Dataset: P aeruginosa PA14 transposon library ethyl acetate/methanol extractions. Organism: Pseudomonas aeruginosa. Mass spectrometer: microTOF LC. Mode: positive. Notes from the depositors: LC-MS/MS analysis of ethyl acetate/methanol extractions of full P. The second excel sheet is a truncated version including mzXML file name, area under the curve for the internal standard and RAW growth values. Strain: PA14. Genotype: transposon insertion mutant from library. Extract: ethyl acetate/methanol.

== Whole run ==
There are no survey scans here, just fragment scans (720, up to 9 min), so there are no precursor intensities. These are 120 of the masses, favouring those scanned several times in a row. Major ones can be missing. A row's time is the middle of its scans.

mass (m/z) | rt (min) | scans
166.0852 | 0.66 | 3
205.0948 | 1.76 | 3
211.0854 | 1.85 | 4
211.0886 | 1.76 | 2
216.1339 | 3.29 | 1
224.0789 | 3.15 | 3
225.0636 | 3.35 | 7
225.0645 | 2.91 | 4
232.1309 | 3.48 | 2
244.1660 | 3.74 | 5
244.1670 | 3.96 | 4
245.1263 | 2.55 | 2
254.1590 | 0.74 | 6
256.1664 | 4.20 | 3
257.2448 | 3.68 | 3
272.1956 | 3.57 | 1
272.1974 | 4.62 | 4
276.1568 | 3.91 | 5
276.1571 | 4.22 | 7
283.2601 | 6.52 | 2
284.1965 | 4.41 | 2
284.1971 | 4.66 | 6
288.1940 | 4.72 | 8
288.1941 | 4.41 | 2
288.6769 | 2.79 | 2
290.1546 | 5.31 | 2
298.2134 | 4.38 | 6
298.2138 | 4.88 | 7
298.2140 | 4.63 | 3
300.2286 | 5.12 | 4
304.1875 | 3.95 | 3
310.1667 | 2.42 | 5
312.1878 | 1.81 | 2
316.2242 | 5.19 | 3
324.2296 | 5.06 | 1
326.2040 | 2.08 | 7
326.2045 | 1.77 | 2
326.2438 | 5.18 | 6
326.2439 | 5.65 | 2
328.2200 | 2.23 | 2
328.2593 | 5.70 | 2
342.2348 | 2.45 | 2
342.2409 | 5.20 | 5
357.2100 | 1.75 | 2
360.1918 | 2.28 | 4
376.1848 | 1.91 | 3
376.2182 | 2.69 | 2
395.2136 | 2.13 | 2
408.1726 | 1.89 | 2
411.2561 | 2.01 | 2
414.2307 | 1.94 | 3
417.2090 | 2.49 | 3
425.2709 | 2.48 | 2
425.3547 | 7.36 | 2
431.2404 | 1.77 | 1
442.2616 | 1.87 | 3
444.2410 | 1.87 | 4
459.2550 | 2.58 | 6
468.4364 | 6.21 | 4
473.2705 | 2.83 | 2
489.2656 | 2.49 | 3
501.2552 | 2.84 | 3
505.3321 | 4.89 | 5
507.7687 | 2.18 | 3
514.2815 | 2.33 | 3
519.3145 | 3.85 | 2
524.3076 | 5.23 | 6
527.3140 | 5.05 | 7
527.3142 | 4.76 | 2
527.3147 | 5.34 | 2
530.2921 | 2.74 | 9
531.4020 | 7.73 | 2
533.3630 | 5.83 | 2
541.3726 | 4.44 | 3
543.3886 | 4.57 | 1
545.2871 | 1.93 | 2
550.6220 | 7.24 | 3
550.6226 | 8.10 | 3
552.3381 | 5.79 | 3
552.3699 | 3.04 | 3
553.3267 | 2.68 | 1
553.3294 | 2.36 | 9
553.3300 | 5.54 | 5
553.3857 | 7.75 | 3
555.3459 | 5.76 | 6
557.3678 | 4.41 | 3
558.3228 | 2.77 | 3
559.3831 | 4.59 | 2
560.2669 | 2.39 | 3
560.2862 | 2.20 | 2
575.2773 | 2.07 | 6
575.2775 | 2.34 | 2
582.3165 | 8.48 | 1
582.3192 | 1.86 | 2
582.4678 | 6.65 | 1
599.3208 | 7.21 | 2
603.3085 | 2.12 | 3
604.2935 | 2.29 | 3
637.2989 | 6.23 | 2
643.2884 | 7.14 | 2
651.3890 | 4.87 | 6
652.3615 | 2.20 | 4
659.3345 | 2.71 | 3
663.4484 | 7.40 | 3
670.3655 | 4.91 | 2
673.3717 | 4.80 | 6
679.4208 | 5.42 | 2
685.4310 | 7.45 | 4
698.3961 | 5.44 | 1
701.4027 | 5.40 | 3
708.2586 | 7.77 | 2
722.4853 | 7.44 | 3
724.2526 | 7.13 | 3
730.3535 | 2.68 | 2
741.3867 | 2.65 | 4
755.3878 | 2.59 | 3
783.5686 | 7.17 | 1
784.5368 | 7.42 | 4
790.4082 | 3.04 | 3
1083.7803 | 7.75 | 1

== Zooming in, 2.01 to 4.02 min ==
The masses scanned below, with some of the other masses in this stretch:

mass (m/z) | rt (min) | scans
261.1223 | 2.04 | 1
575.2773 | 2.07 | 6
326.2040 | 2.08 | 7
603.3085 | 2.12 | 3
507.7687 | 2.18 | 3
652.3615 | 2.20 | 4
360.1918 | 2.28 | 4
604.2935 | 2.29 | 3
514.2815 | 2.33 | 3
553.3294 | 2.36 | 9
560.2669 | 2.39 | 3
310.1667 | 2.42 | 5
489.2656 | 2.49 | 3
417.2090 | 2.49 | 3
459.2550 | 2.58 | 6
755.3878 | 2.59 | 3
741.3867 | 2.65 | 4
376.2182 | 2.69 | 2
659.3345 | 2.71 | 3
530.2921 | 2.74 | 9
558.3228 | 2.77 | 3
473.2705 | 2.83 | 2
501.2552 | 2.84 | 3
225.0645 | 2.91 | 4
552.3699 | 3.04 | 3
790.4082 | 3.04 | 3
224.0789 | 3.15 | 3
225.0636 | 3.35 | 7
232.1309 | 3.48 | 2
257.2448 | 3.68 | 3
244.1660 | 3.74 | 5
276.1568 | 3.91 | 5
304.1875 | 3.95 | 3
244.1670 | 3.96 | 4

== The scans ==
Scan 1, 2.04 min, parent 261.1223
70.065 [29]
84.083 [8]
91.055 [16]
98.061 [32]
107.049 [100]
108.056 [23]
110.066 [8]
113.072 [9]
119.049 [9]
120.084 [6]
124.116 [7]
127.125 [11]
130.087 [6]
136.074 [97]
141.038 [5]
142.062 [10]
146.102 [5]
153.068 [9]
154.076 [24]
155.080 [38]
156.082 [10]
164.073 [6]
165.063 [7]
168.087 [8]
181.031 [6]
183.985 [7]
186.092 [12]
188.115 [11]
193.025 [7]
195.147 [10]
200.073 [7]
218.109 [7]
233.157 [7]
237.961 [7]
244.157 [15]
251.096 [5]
Likely cyclo(tyrosyl-prolyl), O=C1NC(Cc2ccc(O)cc2)C(=O)N2CCCC12 or a close isomer (C14H16N2O3, [M+H]+). (p = 0.84). Class: Carboxylic acids and derivatives.
Fragment ions:
m/z 70.065 C4H8N+
m/z 84.083 C5H10N+
m/z 91.055 C7H7+
m/z 98.061 C5H8NO+
m/z 107.049 C7H7O+
m/z 113.072 C5H9N2O+
m/z 119.049 C8H7O+
m/z 130.087 C6H12NO2+
m/z 136.074 C8H10NO+
m/z 153.068 C12H9+
m/z 155.080 C7H11N2O2+
m/z 186.092 C12H12NO+ (loss of C2H5NO2)
m/z 200.073 C12H10NO2+ (loss of C2H7NO)

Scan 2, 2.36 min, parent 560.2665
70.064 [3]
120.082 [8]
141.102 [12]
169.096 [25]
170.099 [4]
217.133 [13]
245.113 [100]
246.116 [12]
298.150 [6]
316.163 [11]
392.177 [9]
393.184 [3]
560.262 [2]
Likely CC(N)C(=O)N1CCCC1C(=O)NC(Cc1ccccc1)C(=O)N1CCCC1C(=O)NC(CCC(=O)O)C(=O)O or a close isomer (C27H37N5O8, [M+H]+). (p = 0.77). Class: Polypeptides.
Fragment ions:
m/z 120.082 C8H10N+
m/z 141.102 C7H13N2O+
m/z 169.096 C8H13N2O2+
m/z 217.133 C13H17N2O+
m/z 245.113 C10H17N2O5+

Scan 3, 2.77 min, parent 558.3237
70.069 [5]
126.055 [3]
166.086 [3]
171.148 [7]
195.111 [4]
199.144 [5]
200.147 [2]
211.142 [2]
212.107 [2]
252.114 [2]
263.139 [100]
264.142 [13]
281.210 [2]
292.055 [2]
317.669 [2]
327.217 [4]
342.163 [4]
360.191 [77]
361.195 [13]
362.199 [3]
Likely CC(C)C(N)C(=O)NC(C(=O)N1CCCC1C(=O)N1CCCC1C(=O)NC(Cc1ccccc1)C(=O)O)C(C)C or a close isomer (C29H43N5O6, [M+H]+). (p = 0.77). Class: Polypeptides.
Fragment ions:
m/z 171.148 C9H19N2O+
m/z 199.144 C10H19N2O2+
m/z 263.139 C14H19N2O3+

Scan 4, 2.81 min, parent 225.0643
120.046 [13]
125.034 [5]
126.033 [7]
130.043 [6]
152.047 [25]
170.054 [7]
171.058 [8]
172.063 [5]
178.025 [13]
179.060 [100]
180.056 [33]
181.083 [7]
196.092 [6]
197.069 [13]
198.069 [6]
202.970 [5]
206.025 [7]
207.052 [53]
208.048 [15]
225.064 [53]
Ion formula probably C13H9N2O2+. A better scan would help confirm this.

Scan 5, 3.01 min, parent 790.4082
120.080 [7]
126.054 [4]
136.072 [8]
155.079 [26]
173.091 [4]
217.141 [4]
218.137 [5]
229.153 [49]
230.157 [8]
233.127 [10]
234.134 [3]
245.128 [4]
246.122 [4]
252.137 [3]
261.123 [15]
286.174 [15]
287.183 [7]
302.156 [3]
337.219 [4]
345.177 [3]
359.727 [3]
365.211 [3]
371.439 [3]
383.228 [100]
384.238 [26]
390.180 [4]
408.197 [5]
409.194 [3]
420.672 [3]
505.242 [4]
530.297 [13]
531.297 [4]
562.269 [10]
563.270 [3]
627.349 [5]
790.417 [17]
[M+H]+ of C41H55N7O9; a weak lead is CCC(C)C(NC(=O)C1CCCN1C(=O)CNC(=O)C1CCCN1C(=O)C(Cc1ccccc1)NC(=O)C1CCCN1C(=O)C(N)Cc1ccc(O)cc1)C(=O)O or something close to it. (p = 0.61).
Fragment ions:
m/z 120.080 C8H10N+
m/z 136.072 C3H10N3O3+
m/z 229.153 C11H21N2O3+
m/z 261.123 C14H17N2O3+
m/z 790.417 C41H56N7O9+ (precursor)

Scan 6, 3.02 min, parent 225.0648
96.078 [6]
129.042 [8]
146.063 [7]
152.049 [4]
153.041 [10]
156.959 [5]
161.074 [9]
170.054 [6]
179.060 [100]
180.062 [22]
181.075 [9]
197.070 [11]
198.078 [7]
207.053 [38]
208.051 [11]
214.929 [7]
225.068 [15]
Likely phenazine-1-carboxylic acid, O=C(O)c1cccc2nc3ccccc3nc12 (C13H8N2O2, [M+H]+). A better scan would help confirm this. (p = 0.82).
Ranked candidates for C13H8N2O2 [M+H]+:
phenazine-1-carboxylic acid, O=C(O)c1cccc2nc3ccccc3nc12, p=0.82
not listed, p=0.18
Fragment ions:
m/z 179.060 C12H7N2+ (loss of CH2O2)
m/z 181.075 C12H9N2+ (loss of CO2)
m/z 197.070 C12H9N2O+ (loss of CO)
m/z 207.053 C13H7N2O+ (loss of H2O)
m/z 225.068 C13H9N2O2+ (precursor)

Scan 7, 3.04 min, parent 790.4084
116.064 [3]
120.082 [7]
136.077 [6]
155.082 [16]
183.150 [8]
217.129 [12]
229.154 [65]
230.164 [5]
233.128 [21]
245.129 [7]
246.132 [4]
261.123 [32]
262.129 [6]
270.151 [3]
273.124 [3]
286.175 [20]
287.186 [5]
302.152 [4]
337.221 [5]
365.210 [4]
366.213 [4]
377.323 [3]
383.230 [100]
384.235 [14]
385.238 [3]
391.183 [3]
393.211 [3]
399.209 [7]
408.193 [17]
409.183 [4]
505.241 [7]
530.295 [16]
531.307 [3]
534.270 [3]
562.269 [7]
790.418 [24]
Likely CCC(C)C(NC(=O)C1CCCN1C(=O)CNC(=O)C1CCCN1C(=O)C(Cc1ccccc1)NC(=O)C1CCCN1C(=O)C(N)Cc1ccc(O)cc1)C(=O)O or a close isomer (C41H55N7O9, [M+H]+). (p = 0.71).
Fragment ions:
m/z 120.082 C8H10N+
m/z 136.077 C8H10NO+
m/z 155.082 C7H11N2O2+
m/z 183.150 C10H19N2O+
m/z 217.129 C8H17N4O3+
m/z 229.154 C11H21N2O3+
m/z 230.164 C14H20N3+
m/z 233.128 C13H17N2O2+
m/z 245.129 C14H17N2O2+
m/z 261.123 C14H17N2O3+
m/z 790.418 C41H56N7O9+ (precursor)

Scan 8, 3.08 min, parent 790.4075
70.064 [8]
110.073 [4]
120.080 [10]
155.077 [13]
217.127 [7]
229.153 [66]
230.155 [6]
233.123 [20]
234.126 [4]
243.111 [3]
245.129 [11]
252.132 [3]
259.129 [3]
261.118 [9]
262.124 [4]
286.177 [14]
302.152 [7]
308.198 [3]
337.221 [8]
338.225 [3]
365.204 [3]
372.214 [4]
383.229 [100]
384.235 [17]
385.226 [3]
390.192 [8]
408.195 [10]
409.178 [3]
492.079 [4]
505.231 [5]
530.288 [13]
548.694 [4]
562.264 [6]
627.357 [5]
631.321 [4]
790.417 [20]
[M+H]+ of C41H55N7O9; a weak lead is CCC(C)C(NC(=O)C1CCCN1C(=O)CNC(=O)C1CCCN1C(=O)C(Cc1ccccc1)NC(=O)C1CCCN1C(=O)C(N)Cc1ccc(O)cc1)C(=O)O or something close to it. (p = 0.66).
Fragment ions:
m/z 70.064 C4H8N+
m/z 120.080 C8H10N+
m/z 229.153 C11H21N2O3+
m/z 233.123 C8H17N4O4+
m/z 245.129 C14H17N2O2+
m/z 492.079 C22H14N5O9+
m/z 790.417 C41H56N7O9+ (precursor)

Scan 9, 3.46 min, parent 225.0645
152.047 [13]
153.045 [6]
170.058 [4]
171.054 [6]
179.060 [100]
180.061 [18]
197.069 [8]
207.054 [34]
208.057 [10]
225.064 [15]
[M+H]+ of C13H8N2O2; best candidate, uncertain: phenazine-1-carboxylic acid, O=C(O)c1cccc2nc3ccccc3nc12. A better scan would help confirm this. (p = 0.55).
Ranked candidates for C13H8N2O2 [M+H]+:
phenazine-1-carboxylic acid, O=C(O)c1cccc2nc3ccccc3nc12, p=0.55
not listed, p=0.45
Fragment ions:
m/z 170.058 C11H8NO+ (loss of C2HNO)
m/z 171.054 C10H7N2O+ (loss of C3H2O)
m/z 179.060 C12H7N2+ (loss of CH2O2)
m/z 197.069 C12H9N2O+ (loss of CO)
m/z 207.054 C13H7N2O+ (loss of H2O)
m/z 225.064 C13H9N2O2+ (precursor)

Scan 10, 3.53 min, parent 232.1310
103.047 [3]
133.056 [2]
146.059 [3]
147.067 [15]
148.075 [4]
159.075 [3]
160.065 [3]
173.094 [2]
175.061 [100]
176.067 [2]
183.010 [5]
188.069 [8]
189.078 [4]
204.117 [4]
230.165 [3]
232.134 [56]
Likely formula C14H17NO2 ([M+H]+, ion C14H18NO2+). Some main peaks are unassigned, so the spectrum may be mixed.

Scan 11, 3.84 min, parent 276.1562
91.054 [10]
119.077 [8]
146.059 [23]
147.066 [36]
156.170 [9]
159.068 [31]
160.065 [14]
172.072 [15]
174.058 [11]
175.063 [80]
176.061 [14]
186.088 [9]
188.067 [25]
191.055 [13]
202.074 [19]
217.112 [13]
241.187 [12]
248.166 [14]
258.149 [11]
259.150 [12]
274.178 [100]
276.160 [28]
Composition C16H22NO3+; not identified further. (p = 0.99). Class: Quinolines and derivatives.
Fragment ions:
m/z 91.054 C7H7+
m/z 146.059 C9H8NO+
m/z 248.166 C15H22NO2+ (loss of CO)
m/z 258.149 C16H20NO2+ (loss of H2O)
m/z 276.160 C16H22NO3+ (precursor)

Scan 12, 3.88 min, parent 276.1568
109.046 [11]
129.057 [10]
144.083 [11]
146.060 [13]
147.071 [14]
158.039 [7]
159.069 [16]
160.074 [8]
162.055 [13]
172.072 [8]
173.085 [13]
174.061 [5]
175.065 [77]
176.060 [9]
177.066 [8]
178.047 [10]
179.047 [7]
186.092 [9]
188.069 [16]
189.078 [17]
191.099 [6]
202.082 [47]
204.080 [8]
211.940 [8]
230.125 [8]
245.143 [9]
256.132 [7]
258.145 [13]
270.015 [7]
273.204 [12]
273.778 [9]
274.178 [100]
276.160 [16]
Composition C16H22NO3+; not identified further. Some main peaks are unassigned, so the spectrum may be mixed.

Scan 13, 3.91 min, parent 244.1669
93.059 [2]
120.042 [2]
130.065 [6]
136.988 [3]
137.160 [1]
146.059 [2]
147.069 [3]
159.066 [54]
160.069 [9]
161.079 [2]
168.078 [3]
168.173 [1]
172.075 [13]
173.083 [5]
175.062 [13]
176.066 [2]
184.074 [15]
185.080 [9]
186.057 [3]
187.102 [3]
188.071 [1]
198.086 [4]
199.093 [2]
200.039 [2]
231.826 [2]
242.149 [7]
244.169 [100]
Ion formula probably C16H22NO+. (p = 0.72).
Fragment ions:
m/z 130.065 C9H8N+
m/z 172.075 C11H10NO+ (loss of C5H12)
m/z 244.169 C16H22NO+ (precursor)

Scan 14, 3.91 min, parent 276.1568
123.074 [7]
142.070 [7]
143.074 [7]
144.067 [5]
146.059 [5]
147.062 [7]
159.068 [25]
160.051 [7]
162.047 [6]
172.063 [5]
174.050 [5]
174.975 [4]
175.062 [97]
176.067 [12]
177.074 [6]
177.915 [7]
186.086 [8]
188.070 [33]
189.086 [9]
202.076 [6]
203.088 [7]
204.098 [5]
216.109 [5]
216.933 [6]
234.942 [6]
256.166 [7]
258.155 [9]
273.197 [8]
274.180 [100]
Ion formula probably C16H22NO3+. (p = 0.65).
Fragment ions:
m/z 144.067 C6H10NO3+
m/z 146.059 C9H8NO+
m/z 188.070 C11H10NO2+ (loss of C5H12O)

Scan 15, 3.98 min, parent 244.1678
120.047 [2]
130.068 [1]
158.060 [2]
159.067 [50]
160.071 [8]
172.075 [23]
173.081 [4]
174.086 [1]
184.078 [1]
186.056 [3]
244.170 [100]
Ion formula probably C16H22NO+. A better scan would help confirm this. (p = 0.60).
Fragment ions:
m/z 172.075 C11H10NO+ (loss of C5H12)
m/z 244.170 C16H22NO+ (precursor)

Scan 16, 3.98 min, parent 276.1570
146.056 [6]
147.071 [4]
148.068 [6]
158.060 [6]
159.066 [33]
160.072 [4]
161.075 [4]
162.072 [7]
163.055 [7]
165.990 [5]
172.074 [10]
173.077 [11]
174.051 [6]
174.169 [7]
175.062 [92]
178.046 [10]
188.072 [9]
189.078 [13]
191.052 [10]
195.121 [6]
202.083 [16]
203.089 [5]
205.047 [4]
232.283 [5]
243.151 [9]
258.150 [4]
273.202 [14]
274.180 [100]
Composition C16H22NO3+; not identified further.

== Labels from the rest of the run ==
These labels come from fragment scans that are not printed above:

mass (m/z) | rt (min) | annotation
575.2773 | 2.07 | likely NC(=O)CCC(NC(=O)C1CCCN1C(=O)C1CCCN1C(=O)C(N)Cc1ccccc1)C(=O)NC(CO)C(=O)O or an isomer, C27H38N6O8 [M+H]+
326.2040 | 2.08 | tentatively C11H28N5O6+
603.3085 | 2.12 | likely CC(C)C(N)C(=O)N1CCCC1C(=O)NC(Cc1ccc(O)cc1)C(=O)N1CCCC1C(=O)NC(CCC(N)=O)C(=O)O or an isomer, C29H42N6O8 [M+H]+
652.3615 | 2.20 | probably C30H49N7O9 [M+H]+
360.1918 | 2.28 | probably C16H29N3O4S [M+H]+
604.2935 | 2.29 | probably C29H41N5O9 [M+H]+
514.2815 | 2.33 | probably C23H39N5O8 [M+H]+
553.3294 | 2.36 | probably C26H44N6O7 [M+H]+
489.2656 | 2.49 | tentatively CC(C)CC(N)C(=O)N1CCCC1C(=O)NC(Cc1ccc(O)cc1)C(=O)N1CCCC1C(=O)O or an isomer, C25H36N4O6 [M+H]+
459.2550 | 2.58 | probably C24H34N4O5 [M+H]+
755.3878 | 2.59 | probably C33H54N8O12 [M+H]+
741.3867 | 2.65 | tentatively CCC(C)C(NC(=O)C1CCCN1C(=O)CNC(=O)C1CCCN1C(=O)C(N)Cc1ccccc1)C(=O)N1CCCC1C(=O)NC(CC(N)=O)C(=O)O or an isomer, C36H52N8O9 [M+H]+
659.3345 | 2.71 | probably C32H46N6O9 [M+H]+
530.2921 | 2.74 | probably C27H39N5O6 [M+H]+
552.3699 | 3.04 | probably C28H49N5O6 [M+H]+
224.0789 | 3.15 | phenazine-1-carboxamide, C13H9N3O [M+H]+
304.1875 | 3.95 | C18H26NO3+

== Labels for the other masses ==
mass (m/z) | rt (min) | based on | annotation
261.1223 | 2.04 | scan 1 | likely cyclo(tyrosyl-prolyl) or an isomer, C14H16N2O3 [M+H]+
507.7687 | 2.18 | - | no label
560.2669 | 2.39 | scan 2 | likely CC(N)C(=O)N1CCCC1C(=O)NC(Cc1ccccc1)C(=O)N1CCCC1C(=O)NC(CCC(=O)O)C(=O)O or an isomer, C27H37N5O8 [M+H]+
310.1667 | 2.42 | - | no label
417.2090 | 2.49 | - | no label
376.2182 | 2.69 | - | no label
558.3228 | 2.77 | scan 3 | likely CC(C)C(N)C(=O)NC(C(=O)N1CCCC1C(=O)N1CCCC1C(=O)NC(Cc1ccccc1)C(=O)O)C(C)C or an isomer, C29H43N5O6 [M+H]+
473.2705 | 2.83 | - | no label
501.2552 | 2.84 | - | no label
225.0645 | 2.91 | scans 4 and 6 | likely phenazine-1-carboxylic acid, C13H8N2O2 [M+H]+
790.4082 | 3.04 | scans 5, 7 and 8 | likely CCC(C)C(NC(=O)C1CCCN1C(=O)CNC(=O)C1CCCN1C(=O)C(Cc1ccccc1)NC(=O)C1CCCN1C(=O)C(N)Cc1ccc(O)cc1)C(=O)O or an isomer, C41H55N7O9 [M+H]+
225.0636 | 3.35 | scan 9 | tentatively phenazine-1-carboxylic acid, C13H8N2O2 [M+H]+
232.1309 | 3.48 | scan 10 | probably C14H17NO2 [M+H]+ (the spectrum may be mixed)
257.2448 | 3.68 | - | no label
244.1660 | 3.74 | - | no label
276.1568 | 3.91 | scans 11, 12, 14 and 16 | C16H22NO3+
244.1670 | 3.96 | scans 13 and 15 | tentatively C16H22NO+